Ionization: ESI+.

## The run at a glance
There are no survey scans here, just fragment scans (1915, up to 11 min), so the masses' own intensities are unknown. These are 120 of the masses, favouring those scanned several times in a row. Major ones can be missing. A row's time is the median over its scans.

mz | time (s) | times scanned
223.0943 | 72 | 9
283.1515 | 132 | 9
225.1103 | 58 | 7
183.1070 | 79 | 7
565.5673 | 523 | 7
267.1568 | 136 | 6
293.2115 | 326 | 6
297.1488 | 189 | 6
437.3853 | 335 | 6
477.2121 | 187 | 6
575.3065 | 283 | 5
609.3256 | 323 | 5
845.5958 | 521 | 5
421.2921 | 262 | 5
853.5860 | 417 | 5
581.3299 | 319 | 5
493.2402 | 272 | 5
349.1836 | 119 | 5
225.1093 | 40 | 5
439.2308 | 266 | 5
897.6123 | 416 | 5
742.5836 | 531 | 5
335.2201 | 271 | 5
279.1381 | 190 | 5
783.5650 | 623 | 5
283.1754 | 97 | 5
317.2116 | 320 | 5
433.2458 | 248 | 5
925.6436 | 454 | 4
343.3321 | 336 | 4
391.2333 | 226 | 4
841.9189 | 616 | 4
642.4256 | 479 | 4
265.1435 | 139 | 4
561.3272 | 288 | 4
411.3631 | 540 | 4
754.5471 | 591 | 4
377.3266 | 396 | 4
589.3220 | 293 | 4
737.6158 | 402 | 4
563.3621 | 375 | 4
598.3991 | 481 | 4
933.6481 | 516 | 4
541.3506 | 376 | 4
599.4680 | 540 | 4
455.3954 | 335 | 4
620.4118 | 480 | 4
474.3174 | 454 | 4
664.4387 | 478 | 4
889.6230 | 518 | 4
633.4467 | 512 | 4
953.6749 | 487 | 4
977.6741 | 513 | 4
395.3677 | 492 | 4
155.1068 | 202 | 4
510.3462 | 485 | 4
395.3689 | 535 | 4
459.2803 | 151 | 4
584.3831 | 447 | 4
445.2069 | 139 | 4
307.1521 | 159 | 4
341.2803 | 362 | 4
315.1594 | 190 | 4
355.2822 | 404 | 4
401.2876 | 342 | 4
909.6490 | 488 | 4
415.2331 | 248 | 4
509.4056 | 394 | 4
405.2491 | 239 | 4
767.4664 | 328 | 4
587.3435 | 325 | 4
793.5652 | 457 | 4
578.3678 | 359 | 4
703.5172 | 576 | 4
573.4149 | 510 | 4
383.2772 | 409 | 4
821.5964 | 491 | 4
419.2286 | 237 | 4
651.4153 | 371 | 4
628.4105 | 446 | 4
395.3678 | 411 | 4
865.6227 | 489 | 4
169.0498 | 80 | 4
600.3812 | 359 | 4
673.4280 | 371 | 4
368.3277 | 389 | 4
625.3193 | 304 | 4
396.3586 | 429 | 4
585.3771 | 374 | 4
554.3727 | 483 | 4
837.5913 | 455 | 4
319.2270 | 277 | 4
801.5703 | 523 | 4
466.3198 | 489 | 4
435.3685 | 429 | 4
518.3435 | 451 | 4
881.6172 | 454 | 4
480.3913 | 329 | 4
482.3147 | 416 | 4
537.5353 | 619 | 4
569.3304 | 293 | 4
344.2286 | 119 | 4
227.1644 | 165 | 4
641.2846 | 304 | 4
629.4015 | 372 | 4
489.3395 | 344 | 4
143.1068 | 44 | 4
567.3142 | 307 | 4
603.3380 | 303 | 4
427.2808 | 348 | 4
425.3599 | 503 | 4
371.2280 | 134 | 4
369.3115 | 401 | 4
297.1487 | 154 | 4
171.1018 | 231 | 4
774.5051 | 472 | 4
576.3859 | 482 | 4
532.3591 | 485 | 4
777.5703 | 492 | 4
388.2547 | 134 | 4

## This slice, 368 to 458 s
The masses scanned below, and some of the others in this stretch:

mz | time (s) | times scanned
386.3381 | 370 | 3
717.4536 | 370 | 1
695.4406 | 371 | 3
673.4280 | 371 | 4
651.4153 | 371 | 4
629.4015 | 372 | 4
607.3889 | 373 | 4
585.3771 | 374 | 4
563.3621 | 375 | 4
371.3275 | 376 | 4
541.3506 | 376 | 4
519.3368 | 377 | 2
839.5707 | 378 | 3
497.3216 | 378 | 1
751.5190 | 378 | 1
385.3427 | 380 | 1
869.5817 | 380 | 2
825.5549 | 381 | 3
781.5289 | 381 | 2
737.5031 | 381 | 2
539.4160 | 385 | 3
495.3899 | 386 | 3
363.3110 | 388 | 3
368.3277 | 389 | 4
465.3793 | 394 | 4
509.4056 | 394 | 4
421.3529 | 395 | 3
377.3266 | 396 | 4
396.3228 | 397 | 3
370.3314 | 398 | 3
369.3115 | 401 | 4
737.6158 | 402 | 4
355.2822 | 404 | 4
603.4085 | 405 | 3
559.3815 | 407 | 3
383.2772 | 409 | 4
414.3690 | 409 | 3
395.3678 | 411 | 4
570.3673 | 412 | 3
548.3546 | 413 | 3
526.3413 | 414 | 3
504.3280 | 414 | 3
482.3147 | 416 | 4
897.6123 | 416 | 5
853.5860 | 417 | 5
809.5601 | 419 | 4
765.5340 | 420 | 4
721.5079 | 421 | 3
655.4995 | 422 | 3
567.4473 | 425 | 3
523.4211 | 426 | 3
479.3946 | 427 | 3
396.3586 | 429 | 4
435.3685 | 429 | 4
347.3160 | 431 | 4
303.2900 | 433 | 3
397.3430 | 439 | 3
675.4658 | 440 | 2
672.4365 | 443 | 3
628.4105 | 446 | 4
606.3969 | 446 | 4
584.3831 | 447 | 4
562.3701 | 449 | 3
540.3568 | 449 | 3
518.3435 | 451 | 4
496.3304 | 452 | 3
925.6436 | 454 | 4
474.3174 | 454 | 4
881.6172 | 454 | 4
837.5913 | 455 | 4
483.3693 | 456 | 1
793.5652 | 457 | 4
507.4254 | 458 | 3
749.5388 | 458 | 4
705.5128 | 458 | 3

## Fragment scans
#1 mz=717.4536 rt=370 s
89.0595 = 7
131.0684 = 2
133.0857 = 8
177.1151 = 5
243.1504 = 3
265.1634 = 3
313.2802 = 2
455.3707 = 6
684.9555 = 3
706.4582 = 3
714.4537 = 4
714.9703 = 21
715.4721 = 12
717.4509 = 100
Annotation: Small ions: 133.0857 C6H13O3+, 89.0595 C4H9O2+. Possible markers: 133.0857 (polyethylene glycol unit), 89.0595 (polyethylene glycol unit).

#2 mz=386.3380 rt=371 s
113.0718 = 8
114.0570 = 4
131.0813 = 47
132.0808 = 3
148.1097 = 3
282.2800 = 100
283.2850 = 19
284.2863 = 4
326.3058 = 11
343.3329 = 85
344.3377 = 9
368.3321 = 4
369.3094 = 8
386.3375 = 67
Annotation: Ion C21H44N3O3+, likely [M+H]+ of C21H43N3O3; structure open. Confidence 0.98.
Fragment ions:
- 131.0813 C5H11N2O2+
- 282.2800 C18H36NO+
- 326.3058 C20H40NO2+ (loss of CH4N2O)
- 343.3329 C20H43N2O2+ (loss of HNCO)
- 369.3094 C21H41N2O3+ (loss of NH3)
- 386.3375 C21H44N3O3+ precursor
Candidates for C21H43N3O3 [M+H]+, with the chance of each:
- CCCCCCCCCCCCCCCC(=O)NCCN(CCO)C(N)=O (in silico), p=0.21
- none of these, p=0.79

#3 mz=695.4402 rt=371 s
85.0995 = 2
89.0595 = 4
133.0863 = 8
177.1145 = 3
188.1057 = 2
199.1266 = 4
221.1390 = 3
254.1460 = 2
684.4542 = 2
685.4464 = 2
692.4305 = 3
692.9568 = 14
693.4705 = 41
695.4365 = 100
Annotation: Small ions: 133.0863 C6H13O3+, 89.0595 C4H9O2+. Possible markers: 133.0863 (polyethylene glycol unit).

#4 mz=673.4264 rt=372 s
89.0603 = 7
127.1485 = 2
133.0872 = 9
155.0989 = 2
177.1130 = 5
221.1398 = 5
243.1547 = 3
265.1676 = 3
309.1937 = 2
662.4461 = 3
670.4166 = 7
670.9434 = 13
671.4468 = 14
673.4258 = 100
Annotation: Small ions: 127.1485 C9H19+, 89.0603 C4H9O2+. Possible markers: 89.0603 (polyethylene glycol unit).

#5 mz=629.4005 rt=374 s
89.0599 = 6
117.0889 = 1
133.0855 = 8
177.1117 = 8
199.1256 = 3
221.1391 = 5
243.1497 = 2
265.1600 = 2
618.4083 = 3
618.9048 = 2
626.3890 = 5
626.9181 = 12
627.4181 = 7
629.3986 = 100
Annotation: Small ions: 89.0599 C4H9O2+. Possible markers: 89.0599 (polyethylene glycol unit).

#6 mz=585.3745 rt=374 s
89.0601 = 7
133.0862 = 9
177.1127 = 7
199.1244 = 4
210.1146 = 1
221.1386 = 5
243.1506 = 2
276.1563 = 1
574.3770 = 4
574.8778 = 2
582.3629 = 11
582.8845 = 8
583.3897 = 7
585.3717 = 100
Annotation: Best ion formula, uncertain: C33H54NaO7+. This scan alone may not settle the call.

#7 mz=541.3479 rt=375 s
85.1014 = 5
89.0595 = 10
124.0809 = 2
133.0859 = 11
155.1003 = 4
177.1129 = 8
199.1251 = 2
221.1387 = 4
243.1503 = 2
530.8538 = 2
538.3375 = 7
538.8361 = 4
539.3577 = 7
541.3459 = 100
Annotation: Small ions: 133.0859 C6H13O3+, 89.0595 C4H9O2+, 85.1014 C6H13+. Possible markers: 133.0859 (polyethylene glycol unit), 89.0595 (polyethylene glycol unit).

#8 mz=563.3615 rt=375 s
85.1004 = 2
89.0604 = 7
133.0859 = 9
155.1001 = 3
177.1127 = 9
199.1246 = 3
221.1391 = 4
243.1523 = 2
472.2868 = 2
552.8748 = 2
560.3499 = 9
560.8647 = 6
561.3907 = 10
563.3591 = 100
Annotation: Small ions: 133.0859 C6H13O3+, 85.1004 C6H13+. Possible markers: 133.0859 (polyethylene glycol unit).

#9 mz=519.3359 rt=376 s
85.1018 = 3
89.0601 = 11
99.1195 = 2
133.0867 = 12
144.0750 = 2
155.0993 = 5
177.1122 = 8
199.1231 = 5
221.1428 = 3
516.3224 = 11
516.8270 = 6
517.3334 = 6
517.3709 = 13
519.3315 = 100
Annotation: Small ions: 89.0601 C4H9O2+, 85.1018 C6H13+. Possible markers: 89.0601 (polyethylene glycol unit).

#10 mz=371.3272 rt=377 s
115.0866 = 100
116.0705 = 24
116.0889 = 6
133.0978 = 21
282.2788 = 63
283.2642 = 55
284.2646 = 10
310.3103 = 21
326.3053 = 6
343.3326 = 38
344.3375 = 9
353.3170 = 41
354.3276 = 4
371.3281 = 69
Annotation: Ion formula C21H43N2O3+; adduct and structure open. Confidence 1.00.
Fragment ions:
- 115.0866 C5H11N2O+
- 116.0705 C5H10NO2+
- 133.0978 C5H13N2O2+
- 282.2788 C18H36NO+ (loss of C3H7NO2)
- 310.3103 C20H40NO+ (loss of CH3NO2)
- 326.3053 C20H40NO2+ (loss of CH3NO)
- 343.3326 C20H43N2O2+ (loss of CO)
- 353.3170 C21H41N2O2+ (loss of H2O)
- 371.3281 C21H43N2O3+ precursor

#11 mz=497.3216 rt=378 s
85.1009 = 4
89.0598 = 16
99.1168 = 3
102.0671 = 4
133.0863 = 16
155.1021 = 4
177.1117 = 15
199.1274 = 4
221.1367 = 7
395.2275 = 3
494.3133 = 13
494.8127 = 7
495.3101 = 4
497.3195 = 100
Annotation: Small ions: 133.0863 C6H13O3+, 99.1168 C7H15+, 89.0598 C4H9O2+, 85.1009 C6H13+. Possible markers: 133.0863 (polyethylene glycol unit), 89.0598 (polyethylene glycol unit).

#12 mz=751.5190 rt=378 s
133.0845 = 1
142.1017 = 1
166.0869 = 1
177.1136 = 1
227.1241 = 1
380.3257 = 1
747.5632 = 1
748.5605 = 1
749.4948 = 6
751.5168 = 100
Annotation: Best ion formula, uncertain: C43H77O6P2+. This scan alone may not settle the call.

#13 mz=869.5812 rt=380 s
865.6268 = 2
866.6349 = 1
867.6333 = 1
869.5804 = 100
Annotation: Best ion formula, uncertain: C42H86NaO16+. This ion alone may not settle the call.

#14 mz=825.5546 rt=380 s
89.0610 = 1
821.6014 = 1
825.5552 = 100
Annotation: Best ion formula, uncertain: C40H82NaO15+. This ion alone may not settle the call.

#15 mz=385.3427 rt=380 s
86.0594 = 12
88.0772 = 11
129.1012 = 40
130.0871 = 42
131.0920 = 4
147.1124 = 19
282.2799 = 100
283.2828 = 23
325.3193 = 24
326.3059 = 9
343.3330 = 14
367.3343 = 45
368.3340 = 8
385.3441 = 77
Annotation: Ion C22H45N2O3+, likely [M+H]+ of C22H44N2O3; structure open. Confidence 0.98. Likely class: Carboxylic acids and derivatives.
Fragment ions:
- 86.0594 C4H8NO+
- 129.1012 C6H13N2O+
- 147.1124 C6H15N2O2+
- 282.2799 C18H36NO+
- 325.3193 C20H41N2O+ (loss of C2H4O2)
- 326.3059 C20H40NO2+ (loss of C2H5NO)
- 385.3441 C22H45N2O3+ precursor
Candidates for C22H44N2O3 [M+H]+, with the chance of each:
- CCCCCCCCCCCCCCCC(=O)NCCN(CCO)C(C)=O (in silico), p=0.16
- none of these, p=0.84

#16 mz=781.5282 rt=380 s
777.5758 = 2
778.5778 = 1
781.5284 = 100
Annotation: Best ion formula, uncertain: C38H78NaO14+. This ion alone may not settle the call.

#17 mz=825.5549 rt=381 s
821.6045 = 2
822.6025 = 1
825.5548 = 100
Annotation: Best ion formula, uncertain: C40H82NaO15+. This ion alone may not settle the call.

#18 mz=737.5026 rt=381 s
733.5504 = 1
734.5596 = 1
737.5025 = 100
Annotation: Best ion formula, uncertain: C36H74NaO13+. This scan alone may not settle the call.

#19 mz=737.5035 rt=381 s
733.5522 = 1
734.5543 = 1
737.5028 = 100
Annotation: Best ion formula, uncertain: C36H74NaO13+. This scan alone may not settle the call.

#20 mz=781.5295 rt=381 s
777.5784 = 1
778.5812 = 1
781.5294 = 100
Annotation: Best ion formula, uncertain: C38H78NaO14+. This ion alone may not settle the call.

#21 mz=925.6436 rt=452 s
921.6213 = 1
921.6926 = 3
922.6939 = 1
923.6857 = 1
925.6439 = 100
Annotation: Best ion formula, uncertain: C46H94NaO16+. This ion alone may not settle the call.

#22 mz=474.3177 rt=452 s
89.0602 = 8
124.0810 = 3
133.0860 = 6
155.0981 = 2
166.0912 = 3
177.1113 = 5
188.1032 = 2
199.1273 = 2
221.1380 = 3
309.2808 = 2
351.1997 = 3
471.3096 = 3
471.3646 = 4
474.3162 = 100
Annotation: Small ions: 133.0860 C6H13O3+, 89.0602 C4H9O2+. Possible markers: 133.0860 (polyethylene glycol unit), 89.0602 (polyethylene glycol unit).

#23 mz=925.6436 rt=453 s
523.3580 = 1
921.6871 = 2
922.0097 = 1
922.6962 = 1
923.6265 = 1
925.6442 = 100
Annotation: Best ion formula, uncertain: C46H94NaO16+. This ion alone may not settle the call.

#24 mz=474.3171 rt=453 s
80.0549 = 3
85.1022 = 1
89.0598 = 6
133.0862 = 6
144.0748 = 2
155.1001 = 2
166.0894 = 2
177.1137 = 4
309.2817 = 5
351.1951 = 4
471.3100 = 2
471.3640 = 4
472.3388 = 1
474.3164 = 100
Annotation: Small ions: 133.0862 C6H13O3+, 89.0598 C4H9O2+. Possible markers: 133.0862 (polyethylene glycol unit), 89.0598 (polyethylene glycol unit).

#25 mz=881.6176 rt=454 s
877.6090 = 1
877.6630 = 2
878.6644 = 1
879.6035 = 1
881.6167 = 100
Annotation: Best ion formula, uncertain: C44H90NaO15+. This ion alone may not settle the call.

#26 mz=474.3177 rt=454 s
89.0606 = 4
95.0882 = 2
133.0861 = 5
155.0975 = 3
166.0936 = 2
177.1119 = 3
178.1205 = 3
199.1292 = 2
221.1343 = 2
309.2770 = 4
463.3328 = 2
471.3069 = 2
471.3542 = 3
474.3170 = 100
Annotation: Small ions: 133.0861 C6H13O3+. Possible markers: 133.0861 (polyethylene glycol unit).

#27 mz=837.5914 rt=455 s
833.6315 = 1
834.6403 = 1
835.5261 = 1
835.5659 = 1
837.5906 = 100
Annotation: Best ion formula, uncertain: C42H86NaO14+. This ion alone may not settle the call.

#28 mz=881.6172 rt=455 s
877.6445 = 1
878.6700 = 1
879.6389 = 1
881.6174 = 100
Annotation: Best ion formula, uncertain: C44H90NaO15+. This ion alone may not settle the call.

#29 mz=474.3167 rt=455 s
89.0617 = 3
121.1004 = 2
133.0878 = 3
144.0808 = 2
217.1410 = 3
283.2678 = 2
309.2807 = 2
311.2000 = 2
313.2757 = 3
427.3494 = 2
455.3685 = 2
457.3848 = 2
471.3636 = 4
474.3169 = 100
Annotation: Small ions: 144.0808 C10H10N+, 121.1004 C9H13+.

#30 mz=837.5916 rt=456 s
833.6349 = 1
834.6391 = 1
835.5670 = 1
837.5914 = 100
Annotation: Best ion formula, uncertain: C42H86NaO14+. This ion alone may not settle the call.

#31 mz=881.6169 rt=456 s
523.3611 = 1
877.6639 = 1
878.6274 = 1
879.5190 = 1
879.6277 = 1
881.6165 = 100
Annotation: Best ion formula, uncertain: C44H90NaO15+. This ion alone may not settle the call.

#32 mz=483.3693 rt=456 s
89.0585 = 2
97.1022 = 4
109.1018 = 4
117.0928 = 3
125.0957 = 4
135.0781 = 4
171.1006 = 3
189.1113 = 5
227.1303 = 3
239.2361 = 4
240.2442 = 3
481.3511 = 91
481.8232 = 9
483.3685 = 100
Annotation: Best ion formula, uncertain: C28H51O6+. This scan alone may not settle the call.

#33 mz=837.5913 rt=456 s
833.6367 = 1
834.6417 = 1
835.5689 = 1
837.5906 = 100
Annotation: Best ion formula, uncertain: C42H86NaO14+. This ion alone may not settle the call.

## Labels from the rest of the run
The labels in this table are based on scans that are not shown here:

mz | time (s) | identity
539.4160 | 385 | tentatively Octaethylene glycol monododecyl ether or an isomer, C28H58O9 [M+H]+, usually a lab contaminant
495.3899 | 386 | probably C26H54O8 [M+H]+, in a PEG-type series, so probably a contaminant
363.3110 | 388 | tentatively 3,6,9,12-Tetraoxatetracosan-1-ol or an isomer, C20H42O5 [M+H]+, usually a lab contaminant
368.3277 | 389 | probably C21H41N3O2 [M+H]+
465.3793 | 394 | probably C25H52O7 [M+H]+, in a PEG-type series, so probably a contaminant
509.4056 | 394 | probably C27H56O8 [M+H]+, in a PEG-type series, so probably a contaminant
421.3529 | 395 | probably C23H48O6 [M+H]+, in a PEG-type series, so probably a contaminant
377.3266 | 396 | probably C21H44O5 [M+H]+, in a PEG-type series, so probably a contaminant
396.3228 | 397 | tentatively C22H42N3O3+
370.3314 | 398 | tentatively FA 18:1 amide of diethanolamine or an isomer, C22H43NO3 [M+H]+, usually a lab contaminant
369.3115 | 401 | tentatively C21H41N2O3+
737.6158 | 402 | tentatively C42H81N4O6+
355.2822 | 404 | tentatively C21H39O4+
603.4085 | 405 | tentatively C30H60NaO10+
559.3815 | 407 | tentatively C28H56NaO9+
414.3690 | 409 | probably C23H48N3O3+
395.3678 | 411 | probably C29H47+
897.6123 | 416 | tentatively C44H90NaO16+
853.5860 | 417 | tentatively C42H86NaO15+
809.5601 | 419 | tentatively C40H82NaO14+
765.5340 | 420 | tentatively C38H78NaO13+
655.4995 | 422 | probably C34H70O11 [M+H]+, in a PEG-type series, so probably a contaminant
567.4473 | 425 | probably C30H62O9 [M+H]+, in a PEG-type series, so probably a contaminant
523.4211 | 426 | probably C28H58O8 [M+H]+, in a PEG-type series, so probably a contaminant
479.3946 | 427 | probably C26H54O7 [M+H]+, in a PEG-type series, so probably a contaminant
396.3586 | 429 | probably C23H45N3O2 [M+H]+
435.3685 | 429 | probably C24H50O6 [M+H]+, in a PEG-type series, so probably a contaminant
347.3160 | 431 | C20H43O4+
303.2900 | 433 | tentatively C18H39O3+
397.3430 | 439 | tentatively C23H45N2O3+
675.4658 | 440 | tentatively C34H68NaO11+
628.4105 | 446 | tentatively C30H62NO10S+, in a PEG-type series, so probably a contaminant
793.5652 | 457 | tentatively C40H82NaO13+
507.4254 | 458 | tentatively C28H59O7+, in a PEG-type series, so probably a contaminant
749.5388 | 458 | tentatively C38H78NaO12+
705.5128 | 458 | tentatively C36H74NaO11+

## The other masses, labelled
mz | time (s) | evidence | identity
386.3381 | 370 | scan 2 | probably C21H43N3O3 [M+H]+
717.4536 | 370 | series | likely an ethoxylated polymer, in a series with steps of C2H4O
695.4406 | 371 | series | likely an ethoxylated polymer, in a series with steps of C2H4O
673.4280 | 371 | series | likely an ethoxylated polymer, in a series with steps of C2H4O
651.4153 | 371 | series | likely an ethoxylated polymer, in a series with steps of C2H4O
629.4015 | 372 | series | likely an ethoxylated polymer, in a series with steps of C2H4O
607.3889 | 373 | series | likely an ethoxylated polymer, in a series with steps of C2H4O
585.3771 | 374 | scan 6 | tentatively C33H54NaO7+, in a PEG-type series, so probably a contaminant
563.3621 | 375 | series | likely an ethoxylated polymer, in a series with steps of C2H4O
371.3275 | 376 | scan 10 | C21H43N2O3+
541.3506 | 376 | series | likely an ethoxylated polymer, in a series with steps of C2H4O
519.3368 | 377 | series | likely an ethoxylated polymer, in a series with steps of C2H4O
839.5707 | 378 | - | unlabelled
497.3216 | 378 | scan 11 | unlabelled
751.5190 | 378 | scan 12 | tentatively C43H77O6P2+
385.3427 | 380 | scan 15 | probably C22H44N2O3 [M+H]+
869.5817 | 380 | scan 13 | tentatively C42H86NaO16+, in a PEG-type series, so probably a contaminant
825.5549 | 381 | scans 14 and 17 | tentatively C40H82NaO15+, in a PEG-type series, so probably a contaminant
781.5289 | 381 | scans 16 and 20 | tentatively C38H78NaO14+, in a PEG-type series, so probably a contaminant
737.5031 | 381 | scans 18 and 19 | tentatively C36H74NaO13+, in a PEG-type series, so probably a contaminant
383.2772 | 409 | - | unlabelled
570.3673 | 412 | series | likely an ethoxylated polymer, in a series with steps of C2H4O
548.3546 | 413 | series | likely an ethoxylated polymer, in a series with steps of C2H4O
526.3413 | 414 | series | likely an ethoxylated polymer, in a series with steps of C2H4O
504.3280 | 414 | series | likely an ethoxylated polymer, in a series with steps of C2H4O
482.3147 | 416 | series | likely an ethoxylated polymer, in a series with steps of C2H4O
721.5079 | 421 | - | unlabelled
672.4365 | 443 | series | likely an ethoxylated polymer, in a series with steps of C2H4O
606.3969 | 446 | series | likely an ethoxylated polymer, in a series with steps of C2H4O
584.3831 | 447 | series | likely an ethoxylated polymer, in a series with steps of C2H4O
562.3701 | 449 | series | likely an ethoxylated polymer, in a series with steps of C2H4O
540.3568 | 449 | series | likely an ethoxylated polymer, in a series with steps of C2H4O
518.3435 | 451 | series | likely an ethoxylated polymer, in a series with steps of C2H4O
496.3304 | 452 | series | likely an ethoxylated polymer, in a series with steps of C2H4O
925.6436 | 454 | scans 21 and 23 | tentatively C46H94NaO16+
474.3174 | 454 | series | likely an ethoxylated polymer, in a series with steps of C2H4O
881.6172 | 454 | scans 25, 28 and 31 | tentatively C44H90NaO15+
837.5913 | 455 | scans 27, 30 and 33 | tentatively C42H86NaO14+
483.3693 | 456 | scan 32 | tentatively C28H51O6+